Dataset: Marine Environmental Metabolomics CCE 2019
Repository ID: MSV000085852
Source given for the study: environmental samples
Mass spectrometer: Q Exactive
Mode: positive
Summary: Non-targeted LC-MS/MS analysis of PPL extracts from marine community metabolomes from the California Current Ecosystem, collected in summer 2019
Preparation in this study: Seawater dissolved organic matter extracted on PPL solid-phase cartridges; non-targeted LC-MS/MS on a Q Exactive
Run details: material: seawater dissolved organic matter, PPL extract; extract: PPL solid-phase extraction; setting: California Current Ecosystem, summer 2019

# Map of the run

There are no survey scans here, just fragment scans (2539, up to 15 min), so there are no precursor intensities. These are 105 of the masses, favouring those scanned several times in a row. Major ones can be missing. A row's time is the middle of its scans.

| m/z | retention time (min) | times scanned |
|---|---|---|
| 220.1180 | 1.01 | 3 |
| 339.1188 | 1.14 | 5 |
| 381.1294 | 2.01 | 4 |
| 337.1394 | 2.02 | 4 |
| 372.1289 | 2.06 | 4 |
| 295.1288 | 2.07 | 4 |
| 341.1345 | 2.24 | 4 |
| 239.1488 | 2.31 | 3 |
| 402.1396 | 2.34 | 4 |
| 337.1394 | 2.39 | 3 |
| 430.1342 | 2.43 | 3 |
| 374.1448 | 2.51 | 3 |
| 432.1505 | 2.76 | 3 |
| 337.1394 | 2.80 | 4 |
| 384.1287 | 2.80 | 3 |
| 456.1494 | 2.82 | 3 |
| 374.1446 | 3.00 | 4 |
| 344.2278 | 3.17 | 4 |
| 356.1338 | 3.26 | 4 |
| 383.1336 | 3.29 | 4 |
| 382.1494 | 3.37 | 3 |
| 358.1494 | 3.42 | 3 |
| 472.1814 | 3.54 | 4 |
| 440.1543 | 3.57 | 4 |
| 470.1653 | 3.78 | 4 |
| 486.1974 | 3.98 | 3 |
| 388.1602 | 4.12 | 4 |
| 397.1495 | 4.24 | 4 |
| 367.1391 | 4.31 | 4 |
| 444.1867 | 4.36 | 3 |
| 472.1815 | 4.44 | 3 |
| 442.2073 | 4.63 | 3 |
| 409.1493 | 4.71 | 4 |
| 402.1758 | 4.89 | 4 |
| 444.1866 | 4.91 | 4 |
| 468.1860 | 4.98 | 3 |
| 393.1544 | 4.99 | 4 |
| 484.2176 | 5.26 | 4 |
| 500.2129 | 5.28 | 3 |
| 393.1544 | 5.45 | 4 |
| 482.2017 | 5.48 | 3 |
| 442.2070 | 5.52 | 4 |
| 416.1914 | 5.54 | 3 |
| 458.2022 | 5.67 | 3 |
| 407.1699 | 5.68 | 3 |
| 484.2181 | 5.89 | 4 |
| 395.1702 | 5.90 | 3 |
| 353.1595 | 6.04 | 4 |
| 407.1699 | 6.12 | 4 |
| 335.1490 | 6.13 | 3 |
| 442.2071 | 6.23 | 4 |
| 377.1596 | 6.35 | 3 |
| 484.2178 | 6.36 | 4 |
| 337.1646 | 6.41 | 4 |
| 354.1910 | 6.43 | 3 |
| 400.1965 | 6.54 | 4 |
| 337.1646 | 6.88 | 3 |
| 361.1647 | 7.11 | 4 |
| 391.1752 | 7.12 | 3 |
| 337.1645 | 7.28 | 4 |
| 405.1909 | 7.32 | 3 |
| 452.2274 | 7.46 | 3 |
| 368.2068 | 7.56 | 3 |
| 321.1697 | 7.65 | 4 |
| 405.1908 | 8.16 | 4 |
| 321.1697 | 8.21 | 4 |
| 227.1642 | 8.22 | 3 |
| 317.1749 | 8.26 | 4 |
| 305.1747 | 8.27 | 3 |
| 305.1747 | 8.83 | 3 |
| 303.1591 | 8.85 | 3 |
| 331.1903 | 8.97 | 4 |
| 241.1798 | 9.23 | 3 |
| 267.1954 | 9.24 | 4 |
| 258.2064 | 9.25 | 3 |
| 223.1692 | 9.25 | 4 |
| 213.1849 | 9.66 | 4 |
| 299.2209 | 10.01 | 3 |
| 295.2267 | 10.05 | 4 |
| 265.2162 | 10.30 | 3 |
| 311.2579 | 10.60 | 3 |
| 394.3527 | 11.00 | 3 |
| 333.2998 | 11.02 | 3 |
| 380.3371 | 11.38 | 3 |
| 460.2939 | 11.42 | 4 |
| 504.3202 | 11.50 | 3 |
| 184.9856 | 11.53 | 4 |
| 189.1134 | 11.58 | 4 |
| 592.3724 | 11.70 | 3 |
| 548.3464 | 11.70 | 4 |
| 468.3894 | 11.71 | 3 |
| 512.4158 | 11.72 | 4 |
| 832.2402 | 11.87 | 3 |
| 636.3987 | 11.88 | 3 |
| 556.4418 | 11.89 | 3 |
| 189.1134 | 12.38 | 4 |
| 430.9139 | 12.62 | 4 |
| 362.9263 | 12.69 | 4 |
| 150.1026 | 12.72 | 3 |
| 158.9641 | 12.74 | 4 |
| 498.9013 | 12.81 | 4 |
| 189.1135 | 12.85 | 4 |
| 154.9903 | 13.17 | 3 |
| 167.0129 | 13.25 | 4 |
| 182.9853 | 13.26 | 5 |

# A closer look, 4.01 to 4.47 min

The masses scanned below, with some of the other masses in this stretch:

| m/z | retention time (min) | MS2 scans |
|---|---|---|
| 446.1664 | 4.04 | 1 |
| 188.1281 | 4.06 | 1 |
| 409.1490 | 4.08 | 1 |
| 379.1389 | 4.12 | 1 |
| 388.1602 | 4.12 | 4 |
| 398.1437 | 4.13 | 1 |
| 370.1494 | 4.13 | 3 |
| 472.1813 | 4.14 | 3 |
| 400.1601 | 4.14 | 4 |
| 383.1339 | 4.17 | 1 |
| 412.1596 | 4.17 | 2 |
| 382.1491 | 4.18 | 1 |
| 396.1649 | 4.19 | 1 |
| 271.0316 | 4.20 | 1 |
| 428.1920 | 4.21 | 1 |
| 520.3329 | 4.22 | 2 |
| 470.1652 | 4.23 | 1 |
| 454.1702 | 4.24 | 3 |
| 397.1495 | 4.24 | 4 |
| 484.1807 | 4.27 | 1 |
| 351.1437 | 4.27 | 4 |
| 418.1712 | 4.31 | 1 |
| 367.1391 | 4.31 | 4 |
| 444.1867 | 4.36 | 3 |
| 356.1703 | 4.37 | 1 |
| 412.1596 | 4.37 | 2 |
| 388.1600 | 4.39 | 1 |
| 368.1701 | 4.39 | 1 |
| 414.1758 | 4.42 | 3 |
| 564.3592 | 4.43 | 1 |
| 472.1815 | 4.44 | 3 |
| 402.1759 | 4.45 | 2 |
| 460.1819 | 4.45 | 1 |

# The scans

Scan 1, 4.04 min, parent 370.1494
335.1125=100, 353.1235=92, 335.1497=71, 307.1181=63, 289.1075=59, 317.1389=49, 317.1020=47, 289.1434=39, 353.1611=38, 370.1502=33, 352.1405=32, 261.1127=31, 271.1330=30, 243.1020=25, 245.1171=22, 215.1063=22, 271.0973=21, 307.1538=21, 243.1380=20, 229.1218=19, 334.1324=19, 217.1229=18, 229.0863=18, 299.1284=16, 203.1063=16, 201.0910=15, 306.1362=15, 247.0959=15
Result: Losses from the precursor: NH3 to 353.1235, H2O to 352.1405, H2O + NH3 to 335.1125. Assigned product ions: 353.1235 C17H21O8+, 352.1405 C17H22NO7+, 317.1020 C17H17O6+, 307.1181 C16H19O6+, 289.1075 C16H17O5+, 261.1127 C15H17O4+. Composition C17H24NO8+; not identified further.

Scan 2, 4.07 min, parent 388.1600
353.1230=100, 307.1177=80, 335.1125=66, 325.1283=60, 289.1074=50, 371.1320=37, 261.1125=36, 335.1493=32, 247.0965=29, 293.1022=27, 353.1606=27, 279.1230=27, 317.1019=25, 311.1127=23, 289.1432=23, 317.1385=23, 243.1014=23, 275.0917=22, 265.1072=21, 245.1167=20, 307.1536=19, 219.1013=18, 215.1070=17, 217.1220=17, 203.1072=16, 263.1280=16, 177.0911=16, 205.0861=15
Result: Losses from the precursor: H2O + NH3 to 353.1230. Assigned product ions: 325.1283 C16H21O7+, 307.1177 C16H19O6+, 289.1074 C16H17O5+. Ion C17H26NO9+, likely [M+NH4]+ of C17H22O9; structure open. Class: Prenol lipids.

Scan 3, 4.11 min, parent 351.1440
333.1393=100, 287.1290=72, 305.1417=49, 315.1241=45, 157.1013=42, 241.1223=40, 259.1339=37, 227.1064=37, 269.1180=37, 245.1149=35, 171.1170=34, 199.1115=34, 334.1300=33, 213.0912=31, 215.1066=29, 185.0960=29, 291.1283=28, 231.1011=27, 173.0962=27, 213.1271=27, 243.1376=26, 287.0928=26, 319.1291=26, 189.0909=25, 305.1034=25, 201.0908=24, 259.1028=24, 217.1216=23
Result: Losses from the precursor: 2 H2O to 315.1241, C2H6O to 305.1034, CH2O2 + H2O to 287.1290, C6H10O5 to 189.0909. Fragments with one fitting formula: 173.0962 C12H13O+, 171.1170 C13H15+, 157.1013 C12H13+.

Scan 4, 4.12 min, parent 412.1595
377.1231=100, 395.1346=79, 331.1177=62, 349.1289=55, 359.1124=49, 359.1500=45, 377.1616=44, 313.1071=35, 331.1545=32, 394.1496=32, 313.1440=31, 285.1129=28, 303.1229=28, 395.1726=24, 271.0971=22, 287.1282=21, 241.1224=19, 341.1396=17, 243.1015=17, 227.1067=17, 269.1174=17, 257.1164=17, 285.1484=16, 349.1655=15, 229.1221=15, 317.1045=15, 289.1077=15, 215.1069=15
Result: Losses from the precursor: NH3 to 395.1346, H2O to 394.1496, H2O + NH3 to 377.1231. Fragment formulas: 395.1346 C19H23O9+, 349.1289 C18H21O7+, 331.1177 C18H19O6+, 313.1071 C18H17O5+. Ion C19H26NO9+, likely [M+NH4]+ of C19H22O9; structure open.

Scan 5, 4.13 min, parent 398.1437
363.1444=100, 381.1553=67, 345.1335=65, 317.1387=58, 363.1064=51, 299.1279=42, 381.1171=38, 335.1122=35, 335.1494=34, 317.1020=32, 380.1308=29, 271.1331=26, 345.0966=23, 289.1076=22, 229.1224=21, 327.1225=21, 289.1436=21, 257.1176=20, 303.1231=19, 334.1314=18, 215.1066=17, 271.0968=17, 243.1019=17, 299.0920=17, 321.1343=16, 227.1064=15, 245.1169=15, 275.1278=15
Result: Fragments: 289.1076 C16H17O5+, 271.1331 C17H19O3+, 229.1224 C15H17O2+. Composition C18H24NO9+; not identified further.

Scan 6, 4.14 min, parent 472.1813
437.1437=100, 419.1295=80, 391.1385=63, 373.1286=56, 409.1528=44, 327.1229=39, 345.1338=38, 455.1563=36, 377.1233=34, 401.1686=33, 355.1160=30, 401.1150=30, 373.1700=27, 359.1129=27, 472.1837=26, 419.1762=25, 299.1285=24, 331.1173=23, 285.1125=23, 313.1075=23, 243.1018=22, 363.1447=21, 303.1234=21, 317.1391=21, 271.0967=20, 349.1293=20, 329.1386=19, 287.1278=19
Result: Losses from the precursor: NH3 to 455.1563. Peaks explained: 373.1286 C20H21O7+, 327.1229 C19H19O5+. Composition C21H30NO11+; not identified further.

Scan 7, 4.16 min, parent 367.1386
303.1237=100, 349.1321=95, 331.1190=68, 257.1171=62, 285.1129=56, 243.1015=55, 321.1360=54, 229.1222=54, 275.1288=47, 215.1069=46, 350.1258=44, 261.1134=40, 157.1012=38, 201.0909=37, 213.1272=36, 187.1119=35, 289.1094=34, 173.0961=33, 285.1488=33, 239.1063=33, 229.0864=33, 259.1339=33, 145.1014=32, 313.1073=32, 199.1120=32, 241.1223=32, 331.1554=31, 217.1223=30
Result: Losses from the precursor: 2 H2O to 331.1190, 3 H2O to 313.1073, CH2O2 + H2O to 303.1237. Fragments with one fitting formula: 157.1012 C12H13+, 145.1014 C11H13+.

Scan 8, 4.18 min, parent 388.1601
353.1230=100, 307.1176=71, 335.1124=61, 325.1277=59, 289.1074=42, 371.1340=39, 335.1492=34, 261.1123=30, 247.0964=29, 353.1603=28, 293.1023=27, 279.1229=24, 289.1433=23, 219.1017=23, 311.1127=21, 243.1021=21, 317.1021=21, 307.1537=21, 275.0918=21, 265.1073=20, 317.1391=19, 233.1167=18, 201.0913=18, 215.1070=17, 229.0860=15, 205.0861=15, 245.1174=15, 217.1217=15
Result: Losses from the precursor: NH3 to 371.1340. Fragments: 371.1340 C17H23O9+, 293.1023 C15H17O6+, 289.1074 C16H17O5+, 279.1229 C15H19O5+, 261.1123 C15H17O4+, 247.0964 C14H15O4+. Ion C17H26NO9+, likely [M+NH4]+ of C17H22O9; structure open. Class: Prenol lipids.

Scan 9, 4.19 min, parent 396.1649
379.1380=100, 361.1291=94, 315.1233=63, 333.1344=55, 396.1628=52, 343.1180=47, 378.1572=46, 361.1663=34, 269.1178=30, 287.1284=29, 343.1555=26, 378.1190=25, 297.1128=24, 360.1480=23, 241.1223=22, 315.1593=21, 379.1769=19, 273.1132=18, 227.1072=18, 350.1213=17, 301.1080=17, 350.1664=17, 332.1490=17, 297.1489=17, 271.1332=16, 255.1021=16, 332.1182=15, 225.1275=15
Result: Losses from the precursor: H2O + NH3 to 361.1291, CH2O2 + H2O to 332.1490.

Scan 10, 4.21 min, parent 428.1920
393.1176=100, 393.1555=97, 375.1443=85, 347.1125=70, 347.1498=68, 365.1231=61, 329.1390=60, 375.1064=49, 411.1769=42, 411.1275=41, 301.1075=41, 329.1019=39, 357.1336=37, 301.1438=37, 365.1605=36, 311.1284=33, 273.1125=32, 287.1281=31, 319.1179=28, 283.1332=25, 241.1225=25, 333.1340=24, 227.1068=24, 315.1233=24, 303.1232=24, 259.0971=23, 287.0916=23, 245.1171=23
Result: Losses from the precursor: H2O + NH3 to 393.1555. Fragments: 393.1555 C20H25O8+, 375.1443 C20H23O7+. Ion C20H30NO9+, likely [M+NH4]+ of C20H26O9; structure open.

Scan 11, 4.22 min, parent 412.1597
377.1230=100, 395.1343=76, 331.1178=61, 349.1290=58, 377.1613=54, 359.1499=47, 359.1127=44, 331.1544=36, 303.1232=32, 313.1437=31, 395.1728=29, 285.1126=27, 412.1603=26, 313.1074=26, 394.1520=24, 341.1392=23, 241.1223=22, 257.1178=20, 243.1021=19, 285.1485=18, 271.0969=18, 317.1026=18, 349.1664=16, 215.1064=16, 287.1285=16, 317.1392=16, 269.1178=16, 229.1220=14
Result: Losses from the precursor: NH3 to 395.1343, H2O + NH3 to 377.1230. Assigned ions: 395.1343 C19H23O9+, 359.1127 C19H19O7+, 349.1290 C18H21O7+, 331.1178 C18H19O6+. Composition C19H26NO9+; not identified further.

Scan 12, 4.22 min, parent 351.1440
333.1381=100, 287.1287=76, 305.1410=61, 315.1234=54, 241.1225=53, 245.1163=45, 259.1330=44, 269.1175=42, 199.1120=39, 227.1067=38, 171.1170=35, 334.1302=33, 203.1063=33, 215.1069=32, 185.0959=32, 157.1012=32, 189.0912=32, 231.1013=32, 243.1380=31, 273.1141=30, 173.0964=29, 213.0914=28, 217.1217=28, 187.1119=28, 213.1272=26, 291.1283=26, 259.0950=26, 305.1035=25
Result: Losses from the precursor: 2 H2O to 315.1234, C2H6O to 305.1035, CH2O2 + H2O to 287.1287, C6H10O5 to 189.0912. Fragments with one fitting formula: 171.1170 C13H15+, 157.1012 C12H13+.

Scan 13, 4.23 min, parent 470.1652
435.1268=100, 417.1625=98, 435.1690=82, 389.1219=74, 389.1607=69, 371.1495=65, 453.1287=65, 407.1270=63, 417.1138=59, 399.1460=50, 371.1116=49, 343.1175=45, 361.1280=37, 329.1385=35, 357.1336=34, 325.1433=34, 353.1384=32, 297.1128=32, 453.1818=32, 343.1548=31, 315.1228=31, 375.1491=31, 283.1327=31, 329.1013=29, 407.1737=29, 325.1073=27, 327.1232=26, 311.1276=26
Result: Ion formula probably C21H28NO11+. This ion alone may not settle the call.

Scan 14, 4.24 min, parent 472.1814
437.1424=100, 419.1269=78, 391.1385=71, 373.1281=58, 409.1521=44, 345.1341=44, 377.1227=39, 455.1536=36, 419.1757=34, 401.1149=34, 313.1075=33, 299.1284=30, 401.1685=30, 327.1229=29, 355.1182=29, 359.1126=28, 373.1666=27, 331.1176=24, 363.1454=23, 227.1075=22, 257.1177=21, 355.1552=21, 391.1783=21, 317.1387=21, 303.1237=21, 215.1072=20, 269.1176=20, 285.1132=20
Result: Assigned product ions: 345.1341 C19H21O6+, 313.1075 C18H17O5+. Composition C21H30NO11+; not identified further.

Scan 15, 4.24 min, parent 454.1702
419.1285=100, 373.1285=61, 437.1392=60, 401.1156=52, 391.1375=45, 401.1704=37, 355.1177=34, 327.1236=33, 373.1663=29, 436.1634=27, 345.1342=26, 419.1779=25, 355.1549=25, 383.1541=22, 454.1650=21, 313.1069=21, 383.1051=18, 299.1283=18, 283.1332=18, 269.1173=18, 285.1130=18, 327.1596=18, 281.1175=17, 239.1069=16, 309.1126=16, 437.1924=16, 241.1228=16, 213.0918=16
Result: Ion formula probably C21H28NO10+. This scan alone may not settle the call.

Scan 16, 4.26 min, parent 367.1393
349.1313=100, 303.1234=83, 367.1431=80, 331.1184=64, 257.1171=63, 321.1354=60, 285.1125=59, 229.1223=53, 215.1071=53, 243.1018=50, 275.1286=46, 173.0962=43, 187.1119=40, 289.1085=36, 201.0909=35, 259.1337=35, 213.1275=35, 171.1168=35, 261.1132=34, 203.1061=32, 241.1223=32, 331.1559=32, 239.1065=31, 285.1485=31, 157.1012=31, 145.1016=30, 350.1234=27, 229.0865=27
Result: Losses from the precursor: 2 H2O to 331.1184, CH2O2 to 321.1354, CH2O2 + H2O to 303.1234. Fragments with one fitting formula: 173.0962 C12H13O+, 157.1012 C12H13+, 145.1016 C11H13+.

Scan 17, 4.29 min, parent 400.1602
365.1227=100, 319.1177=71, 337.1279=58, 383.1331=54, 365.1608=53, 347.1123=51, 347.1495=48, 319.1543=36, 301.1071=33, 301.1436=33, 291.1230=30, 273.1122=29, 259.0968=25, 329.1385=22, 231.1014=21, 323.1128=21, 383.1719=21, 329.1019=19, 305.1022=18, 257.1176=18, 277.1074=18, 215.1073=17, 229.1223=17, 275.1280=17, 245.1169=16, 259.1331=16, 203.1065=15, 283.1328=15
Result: Fragment formulas: 319.1177 C17H19O6+, 301.1071 C17H17O5+, 291.1230 C16H19O5+, 273.1122 C16H17O4+. Ion C18H26NO9+, likely [M+NH4]+ of C18H22O9; structure open.

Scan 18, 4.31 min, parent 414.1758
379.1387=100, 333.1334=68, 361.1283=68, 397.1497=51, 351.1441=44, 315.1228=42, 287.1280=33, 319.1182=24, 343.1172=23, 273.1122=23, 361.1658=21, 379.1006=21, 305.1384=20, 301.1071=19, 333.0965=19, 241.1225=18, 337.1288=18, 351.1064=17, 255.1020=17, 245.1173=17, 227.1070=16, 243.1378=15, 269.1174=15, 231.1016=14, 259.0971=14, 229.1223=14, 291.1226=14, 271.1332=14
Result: Losses from the precursor: NH3 to 397.1497. Assigned ions: 397.1497 C19H25O9+, 351.1441 C18H23O7+, 333.1334 C18H21O6+, 319.1182 C17H19O6+, 315.1228 C18H19O5+, 287.1280 C17H19O4+. Ion C19H28NO9+, likely [M+NH4]+ of C19H24O9; structure open.

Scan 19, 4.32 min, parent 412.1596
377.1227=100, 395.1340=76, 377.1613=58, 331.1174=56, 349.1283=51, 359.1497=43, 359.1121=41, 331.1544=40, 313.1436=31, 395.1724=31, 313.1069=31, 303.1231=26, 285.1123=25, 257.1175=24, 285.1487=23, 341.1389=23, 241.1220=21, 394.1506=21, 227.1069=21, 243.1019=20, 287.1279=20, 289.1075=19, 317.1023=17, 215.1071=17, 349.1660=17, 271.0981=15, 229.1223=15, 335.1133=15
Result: Losses from the precursor: NH3 to 395.1340, H2O to 394.1506, H2O + NH3 to 377.1227. Assigned ions: 395.1340 C19H23O9+, 349.1283 C18H21O7+, 303.1231 C17H19O5+, 285.1487 C18H21O3+, 285.1123 C17H17O4+, 257.1175 C16H17O3+. Composition C19H26NO9+; not identified further.

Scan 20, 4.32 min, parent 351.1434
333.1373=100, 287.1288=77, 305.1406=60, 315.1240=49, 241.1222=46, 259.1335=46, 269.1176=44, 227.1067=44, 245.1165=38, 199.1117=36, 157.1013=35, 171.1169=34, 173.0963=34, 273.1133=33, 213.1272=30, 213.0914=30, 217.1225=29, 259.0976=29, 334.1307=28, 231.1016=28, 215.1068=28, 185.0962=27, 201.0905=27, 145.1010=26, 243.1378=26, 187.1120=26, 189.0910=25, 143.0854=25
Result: Losses from the precursor: 2 H2O to 315.1240, CH2O2 + H2O to 287.1288, C6H10O5 to 189.0910. Fragments with one fitting formula: 173.0963 C12H13O+, 157.1013 C12H13+.

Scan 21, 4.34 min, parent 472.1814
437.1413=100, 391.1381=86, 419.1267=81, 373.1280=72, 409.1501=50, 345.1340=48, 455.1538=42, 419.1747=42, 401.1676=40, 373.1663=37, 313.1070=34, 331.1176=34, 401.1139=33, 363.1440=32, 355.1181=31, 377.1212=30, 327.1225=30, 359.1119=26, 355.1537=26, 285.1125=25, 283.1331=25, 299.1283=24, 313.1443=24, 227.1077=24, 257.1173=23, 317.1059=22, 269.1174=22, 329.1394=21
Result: Peaks explained: 409.1501 C20H25O9+, 363.1440 C19H23O7+, 345.1340 C19H21O6+. Ion C21H30NO11+, likely [M+NH4]+ of C21H26O11; structure open.

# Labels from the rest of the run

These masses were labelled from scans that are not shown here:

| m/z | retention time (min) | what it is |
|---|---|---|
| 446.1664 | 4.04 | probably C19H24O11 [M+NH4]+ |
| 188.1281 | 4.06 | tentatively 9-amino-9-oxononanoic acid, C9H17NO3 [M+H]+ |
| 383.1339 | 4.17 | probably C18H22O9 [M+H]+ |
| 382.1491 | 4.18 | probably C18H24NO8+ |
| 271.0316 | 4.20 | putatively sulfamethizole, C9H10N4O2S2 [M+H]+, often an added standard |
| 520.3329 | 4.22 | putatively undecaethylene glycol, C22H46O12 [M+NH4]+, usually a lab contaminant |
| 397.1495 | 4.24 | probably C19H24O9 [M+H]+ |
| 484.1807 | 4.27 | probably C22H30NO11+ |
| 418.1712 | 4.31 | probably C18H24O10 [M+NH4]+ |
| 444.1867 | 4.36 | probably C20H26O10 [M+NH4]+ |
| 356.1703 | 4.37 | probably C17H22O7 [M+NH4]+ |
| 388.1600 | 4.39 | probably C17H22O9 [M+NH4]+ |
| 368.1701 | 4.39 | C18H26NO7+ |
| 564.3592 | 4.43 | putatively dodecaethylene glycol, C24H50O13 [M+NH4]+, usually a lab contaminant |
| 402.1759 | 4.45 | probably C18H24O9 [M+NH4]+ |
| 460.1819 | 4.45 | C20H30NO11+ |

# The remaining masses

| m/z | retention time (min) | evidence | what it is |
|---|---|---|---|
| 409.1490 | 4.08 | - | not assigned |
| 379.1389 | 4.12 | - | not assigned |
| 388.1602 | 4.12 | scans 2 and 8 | probably C17H22O9 [M+NH4]+ |
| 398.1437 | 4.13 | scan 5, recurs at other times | probably C18H24NO9+ (perhaps background, or a peak's tail) |
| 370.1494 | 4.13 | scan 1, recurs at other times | C17H24NO8+ (perhaps background, or a peak's tail) |
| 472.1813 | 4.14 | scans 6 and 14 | C21H30NO11+ |
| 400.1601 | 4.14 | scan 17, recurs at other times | probably C18H22O9 [M+NH4]+ (perhaps background, or a peak's tail) |
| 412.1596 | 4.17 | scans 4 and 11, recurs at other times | probably C19H22O9 [M+NH4]+ (perhaps background, or a peak's tail) |
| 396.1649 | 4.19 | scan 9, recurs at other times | not assigned (perhaps background, or a peak's tail) |
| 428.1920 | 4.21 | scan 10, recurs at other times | probably C20H26O9 [M+NH4]+ (perhaps background, or a peak's tail) |
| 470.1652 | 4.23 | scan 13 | tentatively C21H28NO11+ |
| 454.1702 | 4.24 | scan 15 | tentatively C21H28NO10+ |
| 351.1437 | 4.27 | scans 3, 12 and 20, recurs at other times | not assigned (perhaps background, or a peak's tail) |
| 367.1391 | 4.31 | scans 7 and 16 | not assigned |
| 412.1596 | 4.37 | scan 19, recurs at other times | probably C19H26NO9+ (perhaps background, or a peak's tail) |
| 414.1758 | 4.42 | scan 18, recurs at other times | probably C19H24O9 [M+NH4]+ (perhaps background, or a peak's tail) |
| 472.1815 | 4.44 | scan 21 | probably C21H26O11 [M+NH4]+ |